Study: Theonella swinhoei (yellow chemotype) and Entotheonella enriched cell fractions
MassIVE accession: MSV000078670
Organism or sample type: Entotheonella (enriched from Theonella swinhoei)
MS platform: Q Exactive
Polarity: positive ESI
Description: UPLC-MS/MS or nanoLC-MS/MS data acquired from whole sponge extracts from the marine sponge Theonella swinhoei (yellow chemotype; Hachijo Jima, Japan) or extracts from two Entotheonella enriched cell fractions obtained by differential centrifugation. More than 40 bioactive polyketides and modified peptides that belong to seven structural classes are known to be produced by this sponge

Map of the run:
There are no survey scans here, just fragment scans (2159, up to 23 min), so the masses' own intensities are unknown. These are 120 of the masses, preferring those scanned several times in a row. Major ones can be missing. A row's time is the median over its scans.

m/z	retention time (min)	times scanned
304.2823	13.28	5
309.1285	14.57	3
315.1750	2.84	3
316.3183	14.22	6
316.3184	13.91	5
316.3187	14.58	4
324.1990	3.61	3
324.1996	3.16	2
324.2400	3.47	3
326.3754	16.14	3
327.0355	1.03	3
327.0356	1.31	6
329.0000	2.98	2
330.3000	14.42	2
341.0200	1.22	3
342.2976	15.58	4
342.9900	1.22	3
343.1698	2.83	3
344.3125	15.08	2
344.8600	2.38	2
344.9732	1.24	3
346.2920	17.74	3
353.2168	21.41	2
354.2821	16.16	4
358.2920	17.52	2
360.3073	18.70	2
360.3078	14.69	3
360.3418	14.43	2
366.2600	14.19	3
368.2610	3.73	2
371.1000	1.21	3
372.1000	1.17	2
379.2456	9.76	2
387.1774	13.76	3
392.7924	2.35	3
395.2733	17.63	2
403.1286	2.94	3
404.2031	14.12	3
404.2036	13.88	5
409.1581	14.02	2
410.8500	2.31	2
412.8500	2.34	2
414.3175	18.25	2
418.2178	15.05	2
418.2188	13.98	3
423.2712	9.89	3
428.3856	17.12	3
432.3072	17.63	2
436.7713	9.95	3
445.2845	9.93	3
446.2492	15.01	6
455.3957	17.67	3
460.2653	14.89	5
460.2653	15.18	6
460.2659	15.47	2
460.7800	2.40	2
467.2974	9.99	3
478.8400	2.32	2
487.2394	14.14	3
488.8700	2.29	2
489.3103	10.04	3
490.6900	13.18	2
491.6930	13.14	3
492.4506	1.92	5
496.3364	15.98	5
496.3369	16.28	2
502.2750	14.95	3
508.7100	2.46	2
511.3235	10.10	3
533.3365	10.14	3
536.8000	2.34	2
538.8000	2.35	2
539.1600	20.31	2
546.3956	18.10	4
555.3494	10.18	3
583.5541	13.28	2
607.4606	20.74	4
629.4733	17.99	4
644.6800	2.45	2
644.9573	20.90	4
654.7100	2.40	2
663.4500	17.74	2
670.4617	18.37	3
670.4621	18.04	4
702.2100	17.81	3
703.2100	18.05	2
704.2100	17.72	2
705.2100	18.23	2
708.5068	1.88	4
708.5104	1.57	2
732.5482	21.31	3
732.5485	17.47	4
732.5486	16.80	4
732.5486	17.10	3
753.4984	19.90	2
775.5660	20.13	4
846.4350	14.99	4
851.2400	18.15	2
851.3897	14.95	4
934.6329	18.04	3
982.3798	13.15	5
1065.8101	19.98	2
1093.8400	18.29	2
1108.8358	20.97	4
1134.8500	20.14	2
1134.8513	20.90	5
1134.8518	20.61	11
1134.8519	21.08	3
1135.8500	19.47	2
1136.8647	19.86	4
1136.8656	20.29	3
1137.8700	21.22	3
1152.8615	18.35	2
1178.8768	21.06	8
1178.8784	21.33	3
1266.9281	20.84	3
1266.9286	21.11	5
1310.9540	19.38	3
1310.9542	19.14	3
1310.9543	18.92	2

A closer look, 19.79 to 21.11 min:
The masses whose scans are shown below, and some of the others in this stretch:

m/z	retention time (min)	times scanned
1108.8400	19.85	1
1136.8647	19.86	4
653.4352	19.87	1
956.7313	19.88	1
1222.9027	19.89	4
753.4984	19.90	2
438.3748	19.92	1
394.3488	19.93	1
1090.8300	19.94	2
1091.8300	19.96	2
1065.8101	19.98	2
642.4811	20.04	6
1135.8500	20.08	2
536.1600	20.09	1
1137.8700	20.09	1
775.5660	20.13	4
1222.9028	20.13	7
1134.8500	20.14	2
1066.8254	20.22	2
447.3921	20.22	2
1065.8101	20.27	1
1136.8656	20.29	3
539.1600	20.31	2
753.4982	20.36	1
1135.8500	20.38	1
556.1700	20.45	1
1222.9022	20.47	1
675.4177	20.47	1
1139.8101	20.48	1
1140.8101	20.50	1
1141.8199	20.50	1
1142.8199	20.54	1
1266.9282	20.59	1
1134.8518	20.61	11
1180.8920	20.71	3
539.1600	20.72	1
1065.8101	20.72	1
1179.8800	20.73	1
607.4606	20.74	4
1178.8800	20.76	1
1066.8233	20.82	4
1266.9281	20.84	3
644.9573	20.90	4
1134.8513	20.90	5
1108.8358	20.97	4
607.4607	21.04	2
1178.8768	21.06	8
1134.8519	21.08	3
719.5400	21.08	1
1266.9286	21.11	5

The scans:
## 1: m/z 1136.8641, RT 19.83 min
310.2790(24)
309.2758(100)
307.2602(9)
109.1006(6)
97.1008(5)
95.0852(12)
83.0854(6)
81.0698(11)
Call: Small ions: 109.1006 C8H13+, 95.0852 C7H11+, 83.0854 C6H11+, 81.0698 C6H9+. Formula: undetermined. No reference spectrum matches.

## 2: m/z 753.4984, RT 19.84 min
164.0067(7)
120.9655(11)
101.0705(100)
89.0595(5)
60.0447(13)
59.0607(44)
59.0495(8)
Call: Small ions: 101.0705 C4H9N2O+, 89.0595 C4H9O2+, 60.0447 C2H6NO+, 59.0607 C2H7N2+. Formula: undetermined. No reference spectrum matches.

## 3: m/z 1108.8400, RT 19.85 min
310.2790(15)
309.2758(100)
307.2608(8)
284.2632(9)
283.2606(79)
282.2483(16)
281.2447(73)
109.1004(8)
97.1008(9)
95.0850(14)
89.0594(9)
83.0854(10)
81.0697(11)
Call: Small ions: 109.1004 C8H13+, 97.1008 C7H13+, 95.0850 C7H11+, 89.0594 C4H9O2+, 83.0854 C6H11+, 81.0697 C6H9+. Formula: undetermined. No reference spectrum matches.

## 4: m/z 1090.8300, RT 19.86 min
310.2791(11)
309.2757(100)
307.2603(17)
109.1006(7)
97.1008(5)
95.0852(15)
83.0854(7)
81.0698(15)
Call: Tentative composition C60H116NO15+.
Chance of each structure for C60H112O15 [M+NH4]+:
- CCCCCC=CCC=CCCCCCCCC(=O)OCCOCCOCCOCCOCCOCCOCCOCCOCCOCCOCCOCCOC(=O)CCCCCCCC=CCCCCCCCC (in silico), p=0.12
- none of these, p=0.88
Peaks:
- 309.2757: C20H37O2+
- 307.2603: C20H35O2+
- 109.1006: C8H13+
- 97.1008: C7H13+
- 95.0852: C7H11+
- 83.0854: C6H11+
- 81.0698: C6H9+

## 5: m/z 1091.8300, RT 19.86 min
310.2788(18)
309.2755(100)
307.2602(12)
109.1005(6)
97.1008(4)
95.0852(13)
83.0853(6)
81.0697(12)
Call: Small ions: 109.1005 C8H13+, 95.0852 C7H11+, 83.0853 C6H11+, 81.0697 C6H9+. Formula: undetermined. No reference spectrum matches.

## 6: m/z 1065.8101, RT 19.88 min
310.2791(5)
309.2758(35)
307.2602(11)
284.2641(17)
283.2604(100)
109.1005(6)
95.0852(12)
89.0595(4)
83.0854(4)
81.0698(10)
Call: Small ions: 109.1005 C8H13+, 95.0852 C7H11+, 81.0698 C6H9+. Formula: undetermined. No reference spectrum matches.

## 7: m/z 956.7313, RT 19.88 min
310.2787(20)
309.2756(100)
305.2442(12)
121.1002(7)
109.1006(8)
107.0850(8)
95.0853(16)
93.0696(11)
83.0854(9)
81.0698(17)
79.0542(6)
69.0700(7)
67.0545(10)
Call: Small ions: 121.1002 C9H13+, 109.1006 C8H13+, 107.0850 C8H11+, 95.0853 C7H11+, 93.0696 C7H9+, 83.0854 C6H11+, 81.0698 C6H9+, 79.0542 C6H7+, 69.0700 C5H9+, 67.0545 C5H7+. Formula: undetermined. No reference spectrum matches.

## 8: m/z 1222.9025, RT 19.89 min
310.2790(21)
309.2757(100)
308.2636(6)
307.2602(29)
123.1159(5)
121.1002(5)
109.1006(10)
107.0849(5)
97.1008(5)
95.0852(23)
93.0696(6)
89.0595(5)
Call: Likely formula C33H62O9 ([2M+NH4]+, ion C66H128NO18+). Another ion of the same compound would help confirm this.
Peaks:
- 309.2757: C20H37O2+
- 307.2602: C20H35O2+
- 123.1159: C9H15+
- 121.1002: C9H13+
- 109.1006: C8H13+
- 107.0849: C8H11+
- 97.1008: C7H13+
- 95.0852: C7H11+
- 93.0696: C7H9+

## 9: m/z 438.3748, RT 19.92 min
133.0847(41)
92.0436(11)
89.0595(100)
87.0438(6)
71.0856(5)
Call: Likely formula C23H48O6 ([M+NH4]+, ion C23H52NO6+). Class: Organooxygen compounds.
Chance of each structure for C23H48O6 [M+NH4]+:
- 2-[2-[2-[2-(2-tridecoxyethoxy)ethoxy]ethoxy]ethoxy]ethanol, CCCCCCCCCCCCCOCCOCCOCCOCCOCCO, p=0.28
- none of these, p=0.72
Peaks:
- 87.0438: C4H7O2+
- 71.0856: C5H11+

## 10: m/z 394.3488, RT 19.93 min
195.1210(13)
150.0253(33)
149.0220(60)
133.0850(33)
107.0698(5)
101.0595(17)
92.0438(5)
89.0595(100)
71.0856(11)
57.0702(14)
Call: Likely formula C21H44O5 ([M+NH4]+, ion C21H48NO5+). Class: Organooxygen compounds.
Chance of each structure for C21H44O5 [M+NH4]+:
- 2-[2-[2-(2-tridecoxyethoxy)ethoxy]ethoxy]ethanol, CCCCCCCCCCCCCOCCOCCOCCOCCO, p=0.49
- 2-[2-[2-[2-(11-methyldodecoxy)ethoxy]ethoxy]ethoxy]ethanol, CC(C)CCCCCCCCCCOCCOCCOCCOCCO, p=0.04
- none of these, p=0.47
Peaks:
- 195.1210: C8H19O5+
- 107.0698: C4H11O3+
- 101.0595: C5H9O2+
- 71.0856: C5H11+
- 57.0702: C4H9+

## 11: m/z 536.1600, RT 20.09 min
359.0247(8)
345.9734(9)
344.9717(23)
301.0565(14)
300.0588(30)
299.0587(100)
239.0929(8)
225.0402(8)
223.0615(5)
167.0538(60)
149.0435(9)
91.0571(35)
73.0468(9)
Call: Reads as siloxane background ion.

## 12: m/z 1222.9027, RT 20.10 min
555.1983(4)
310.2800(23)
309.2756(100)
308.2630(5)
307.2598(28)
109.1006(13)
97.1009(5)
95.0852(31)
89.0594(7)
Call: Likely formula C33H62O9 ([2M+NH4]+, ion C66H128NO18+). Another ion of the same compound would help confirm this.
Peaks:
- 309.2756: C20H37O2+
- 307.2598: C20H35O2+
- 109.1006: C8H13+
- 97.1009: C7H13+
- 95.0852: C7H11+

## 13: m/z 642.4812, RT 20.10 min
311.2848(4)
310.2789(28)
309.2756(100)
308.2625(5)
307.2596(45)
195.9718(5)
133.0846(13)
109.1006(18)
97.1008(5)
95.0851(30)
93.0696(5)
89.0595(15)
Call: Small ions: 109.1006 C8H13+, 97.1008 C7H13+, 95.0851 C7H11+, 93.0696 C7H9+, 89.0595 C4H9O2+. Formula: undetermined. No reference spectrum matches.

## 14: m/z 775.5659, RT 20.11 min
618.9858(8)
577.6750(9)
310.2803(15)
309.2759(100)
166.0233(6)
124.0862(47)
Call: Small ions: 166.0233 C6H4N3O3+, 124.0862 C6H10N3+. Formula: undetermined. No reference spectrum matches.

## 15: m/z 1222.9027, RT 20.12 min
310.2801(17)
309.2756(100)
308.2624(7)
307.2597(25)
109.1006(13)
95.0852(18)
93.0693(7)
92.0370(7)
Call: Likely formula C33H62O9 ([2M+NH4]+, ion C66H128NO18+). Another ion of the same compound would help confirm this.
Peaks:
- 309.2756: C20H37O2+
- 109.1006: C8H13+
- 95.0852: C7H11+
- 93.0693: C7H9+

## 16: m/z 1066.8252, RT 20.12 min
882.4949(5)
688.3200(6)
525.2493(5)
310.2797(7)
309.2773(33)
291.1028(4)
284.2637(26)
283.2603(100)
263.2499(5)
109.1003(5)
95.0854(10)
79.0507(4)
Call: Likely formula C58H112O15 ([M+NH4]+, ion C58H116NO15+).
Chance of each structure for C58H112O15 [M+NH4]+:
- CCCCCCCCC=CCCCCCCCC(=O)OCCOCCOCCOCCOCCOCCOCCOCCOCCOCCOCCOCCOC(=O)CCCCCCCCCCCCCCC (in silico), p=0.18
- none of these, p=0.82
Peaks:
- 309.2773: C20H37O2+
- 283.2603: C18H35O2+
- 109.1003: C8H13+
- 95.0854: C7H11+

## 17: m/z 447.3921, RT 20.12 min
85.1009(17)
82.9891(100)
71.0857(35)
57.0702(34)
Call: Likely formula C26H55O3P ([M+H]+, ion C26H56O3P+).
Peaks:
- 85.1009: C6H13+
- 82.9891: H4O3P+
- 71.0857: C5H11+
- 57.0702: C4H9+

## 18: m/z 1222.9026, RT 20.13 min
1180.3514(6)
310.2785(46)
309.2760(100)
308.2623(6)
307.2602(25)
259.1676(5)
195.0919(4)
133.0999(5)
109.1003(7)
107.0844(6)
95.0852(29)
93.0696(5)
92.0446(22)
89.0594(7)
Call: Likely formula C33H62O9 ([2M+NH4]+, ion C66H128NO18+). Another ion of the same compound would help confirm this.
Peaks:
- 309.2760: C20H37O2+
- 307.2602: C20H35O2+
- 259.1676: C17H23O2+
- 133.0999: C10H13+
- 109.1003: C8H13+
- 107.0844: C8H11+
- 95.0852: C7H11+
- 93.0696: C7H9+

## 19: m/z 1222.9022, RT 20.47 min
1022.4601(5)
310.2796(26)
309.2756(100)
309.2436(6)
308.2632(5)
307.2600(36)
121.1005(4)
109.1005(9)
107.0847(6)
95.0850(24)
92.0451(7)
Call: Likely formula C33H62O9 ([2M+NH4]+, ion C66H128NO18+). Another ion of the same compound would help confirm this.
Peaks:
- 309.2756: C20H37O2+
- 307.2600: C20H35O2+
- 121.1005: C9H13+
- 109.1005: C8H13+
- 107.0847: C8H11+
- 95.0850: C7H11+

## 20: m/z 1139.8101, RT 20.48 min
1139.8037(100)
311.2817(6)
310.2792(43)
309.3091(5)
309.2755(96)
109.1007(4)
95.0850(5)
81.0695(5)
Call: Small ions: 95.0850 C7H11+, 81.0695 C6H9+. Formula: undetermined. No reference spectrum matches.

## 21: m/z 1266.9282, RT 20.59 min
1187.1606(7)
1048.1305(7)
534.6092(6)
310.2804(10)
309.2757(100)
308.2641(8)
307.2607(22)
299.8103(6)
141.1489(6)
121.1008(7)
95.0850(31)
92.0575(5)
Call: Small ions: 121.1008 C9H13+, 95.0850 C7H11+. Formula: undetermined. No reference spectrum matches.

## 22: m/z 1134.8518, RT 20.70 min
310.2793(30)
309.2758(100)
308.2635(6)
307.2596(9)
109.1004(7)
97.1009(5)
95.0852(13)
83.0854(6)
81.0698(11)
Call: Small ions: 109.1004 C8H13+, 97.1009 C7H13+, 95.0852 C7H11+, 83.0854 C6H11+, 81.0698 C6H9+. Formula: undetermined. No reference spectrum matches.

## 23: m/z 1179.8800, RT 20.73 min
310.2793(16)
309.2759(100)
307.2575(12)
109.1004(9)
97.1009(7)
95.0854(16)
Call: Small ions: 109.1004 C8H13+, 97.1009 C7H13+, 95.0854 C7H11+. Formula: undetermined. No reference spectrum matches.

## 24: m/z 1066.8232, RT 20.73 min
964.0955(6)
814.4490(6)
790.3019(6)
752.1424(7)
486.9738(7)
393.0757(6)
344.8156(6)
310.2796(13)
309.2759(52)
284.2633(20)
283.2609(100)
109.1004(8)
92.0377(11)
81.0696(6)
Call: Small ions: 109.1004 C8H13+, 81.0696 C6H9+. Formula: undetermined. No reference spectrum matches.

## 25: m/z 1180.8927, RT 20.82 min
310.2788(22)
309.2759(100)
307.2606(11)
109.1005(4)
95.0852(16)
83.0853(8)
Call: Tentative composition C64H126NO17+.
Chance of each structure for C64H122O17 [M+NH4]+:
- CCCCCCCCC=CCCCCCCCC(=O)OCCOCCOCCOCCOCCOCCOCCOCCOCCOCCOCCOCCOCCOCCOC(=O)CCCCCCCC=CCCCCCCCC (in silico), p=0.17
- none of these, p=0.83
Peaks:
- 309.2759: C20H37O2+
- 307.2606: C20H35O2+
- 109.1005: C8H13+
- 95.0852: C7H11+
- 83.0853: C6H11+

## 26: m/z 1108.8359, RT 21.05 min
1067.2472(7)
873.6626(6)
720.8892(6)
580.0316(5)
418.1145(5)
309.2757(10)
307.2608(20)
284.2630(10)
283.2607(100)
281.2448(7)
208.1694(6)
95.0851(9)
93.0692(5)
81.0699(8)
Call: Small ions: 95.0851 C7H11+, 93.0692 C7H9+, 81.0699 C6H9+. Formula: undetermined. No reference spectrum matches.

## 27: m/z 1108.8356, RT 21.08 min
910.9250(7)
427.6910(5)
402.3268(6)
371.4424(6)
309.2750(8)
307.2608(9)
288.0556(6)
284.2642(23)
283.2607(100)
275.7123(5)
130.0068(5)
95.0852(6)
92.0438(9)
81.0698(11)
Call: Small ions: 95.0852 C7H11+, 81.0698 C6H9+. Formula: undetermined. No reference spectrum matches.

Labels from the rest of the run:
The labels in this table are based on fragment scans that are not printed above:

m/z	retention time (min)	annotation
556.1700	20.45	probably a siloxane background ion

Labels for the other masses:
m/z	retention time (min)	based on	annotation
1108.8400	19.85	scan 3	no label
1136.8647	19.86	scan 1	no label
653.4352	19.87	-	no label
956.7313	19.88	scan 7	no label
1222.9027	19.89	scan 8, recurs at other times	probably C33H62O9 [2M+NH4]+ (perhaps background, or a peak's tail)
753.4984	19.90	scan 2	no label
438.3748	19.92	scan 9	probably C23H48O6 [M+NH4]+
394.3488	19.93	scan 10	probably C21H44O5 [M+NH4]+
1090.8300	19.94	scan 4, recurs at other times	tentatively C60H116NO15+ (perhaps background, or a peak's tail)
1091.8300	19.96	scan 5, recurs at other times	no label (perhaps background, or a peak's tail)
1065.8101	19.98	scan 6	no label
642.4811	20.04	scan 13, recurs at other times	no label (perhaps background, or a peak's tail)
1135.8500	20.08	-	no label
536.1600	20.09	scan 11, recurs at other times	probably a siloxane background ion (perhaps background, or a peak's tail)
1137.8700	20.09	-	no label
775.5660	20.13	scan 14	no label
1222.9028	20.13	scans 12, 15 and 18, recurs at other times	probably C33H62O9 [2M+NH4]+ (perhaps background, or a peak's tail)
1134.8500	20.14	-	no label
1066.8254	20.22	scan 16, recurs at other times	probably C58H112O15 [M+NH4]+ (perhaps background, or a peak's tail)
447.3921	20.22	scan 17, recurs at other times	probably C26H55O3P [M+H]+ (perhaps background, or a peak's tail)
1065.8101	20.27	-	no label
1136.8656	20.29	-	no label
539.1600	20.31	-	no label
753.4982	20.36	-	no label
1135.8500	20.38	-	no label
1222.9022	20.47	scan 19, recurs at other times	probably C33H62O9 [2M+NH4]+ (perhaps background, or a peak's tail)
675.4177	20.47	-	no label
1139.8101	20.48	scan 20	no label
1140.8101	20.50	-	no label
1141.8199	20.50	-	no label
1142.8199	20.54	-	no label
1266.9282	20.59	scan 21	no label
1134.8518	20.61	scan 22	no label
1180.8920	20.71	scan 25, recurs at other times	tentatively C64H126NO17+ (perhaps background, or a peak's tail)
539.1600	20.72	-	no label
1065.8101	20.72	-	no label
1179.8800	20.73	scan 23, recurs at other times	no label (perhaps background, or a peak's tail)
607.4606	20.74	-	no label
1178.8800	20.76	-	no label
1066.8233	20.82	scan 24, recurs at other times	no label (perhaps background, or a peak's tail)
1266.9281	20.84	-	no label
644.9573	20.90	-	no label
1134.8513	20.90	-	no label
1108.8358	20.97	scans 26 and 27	no label
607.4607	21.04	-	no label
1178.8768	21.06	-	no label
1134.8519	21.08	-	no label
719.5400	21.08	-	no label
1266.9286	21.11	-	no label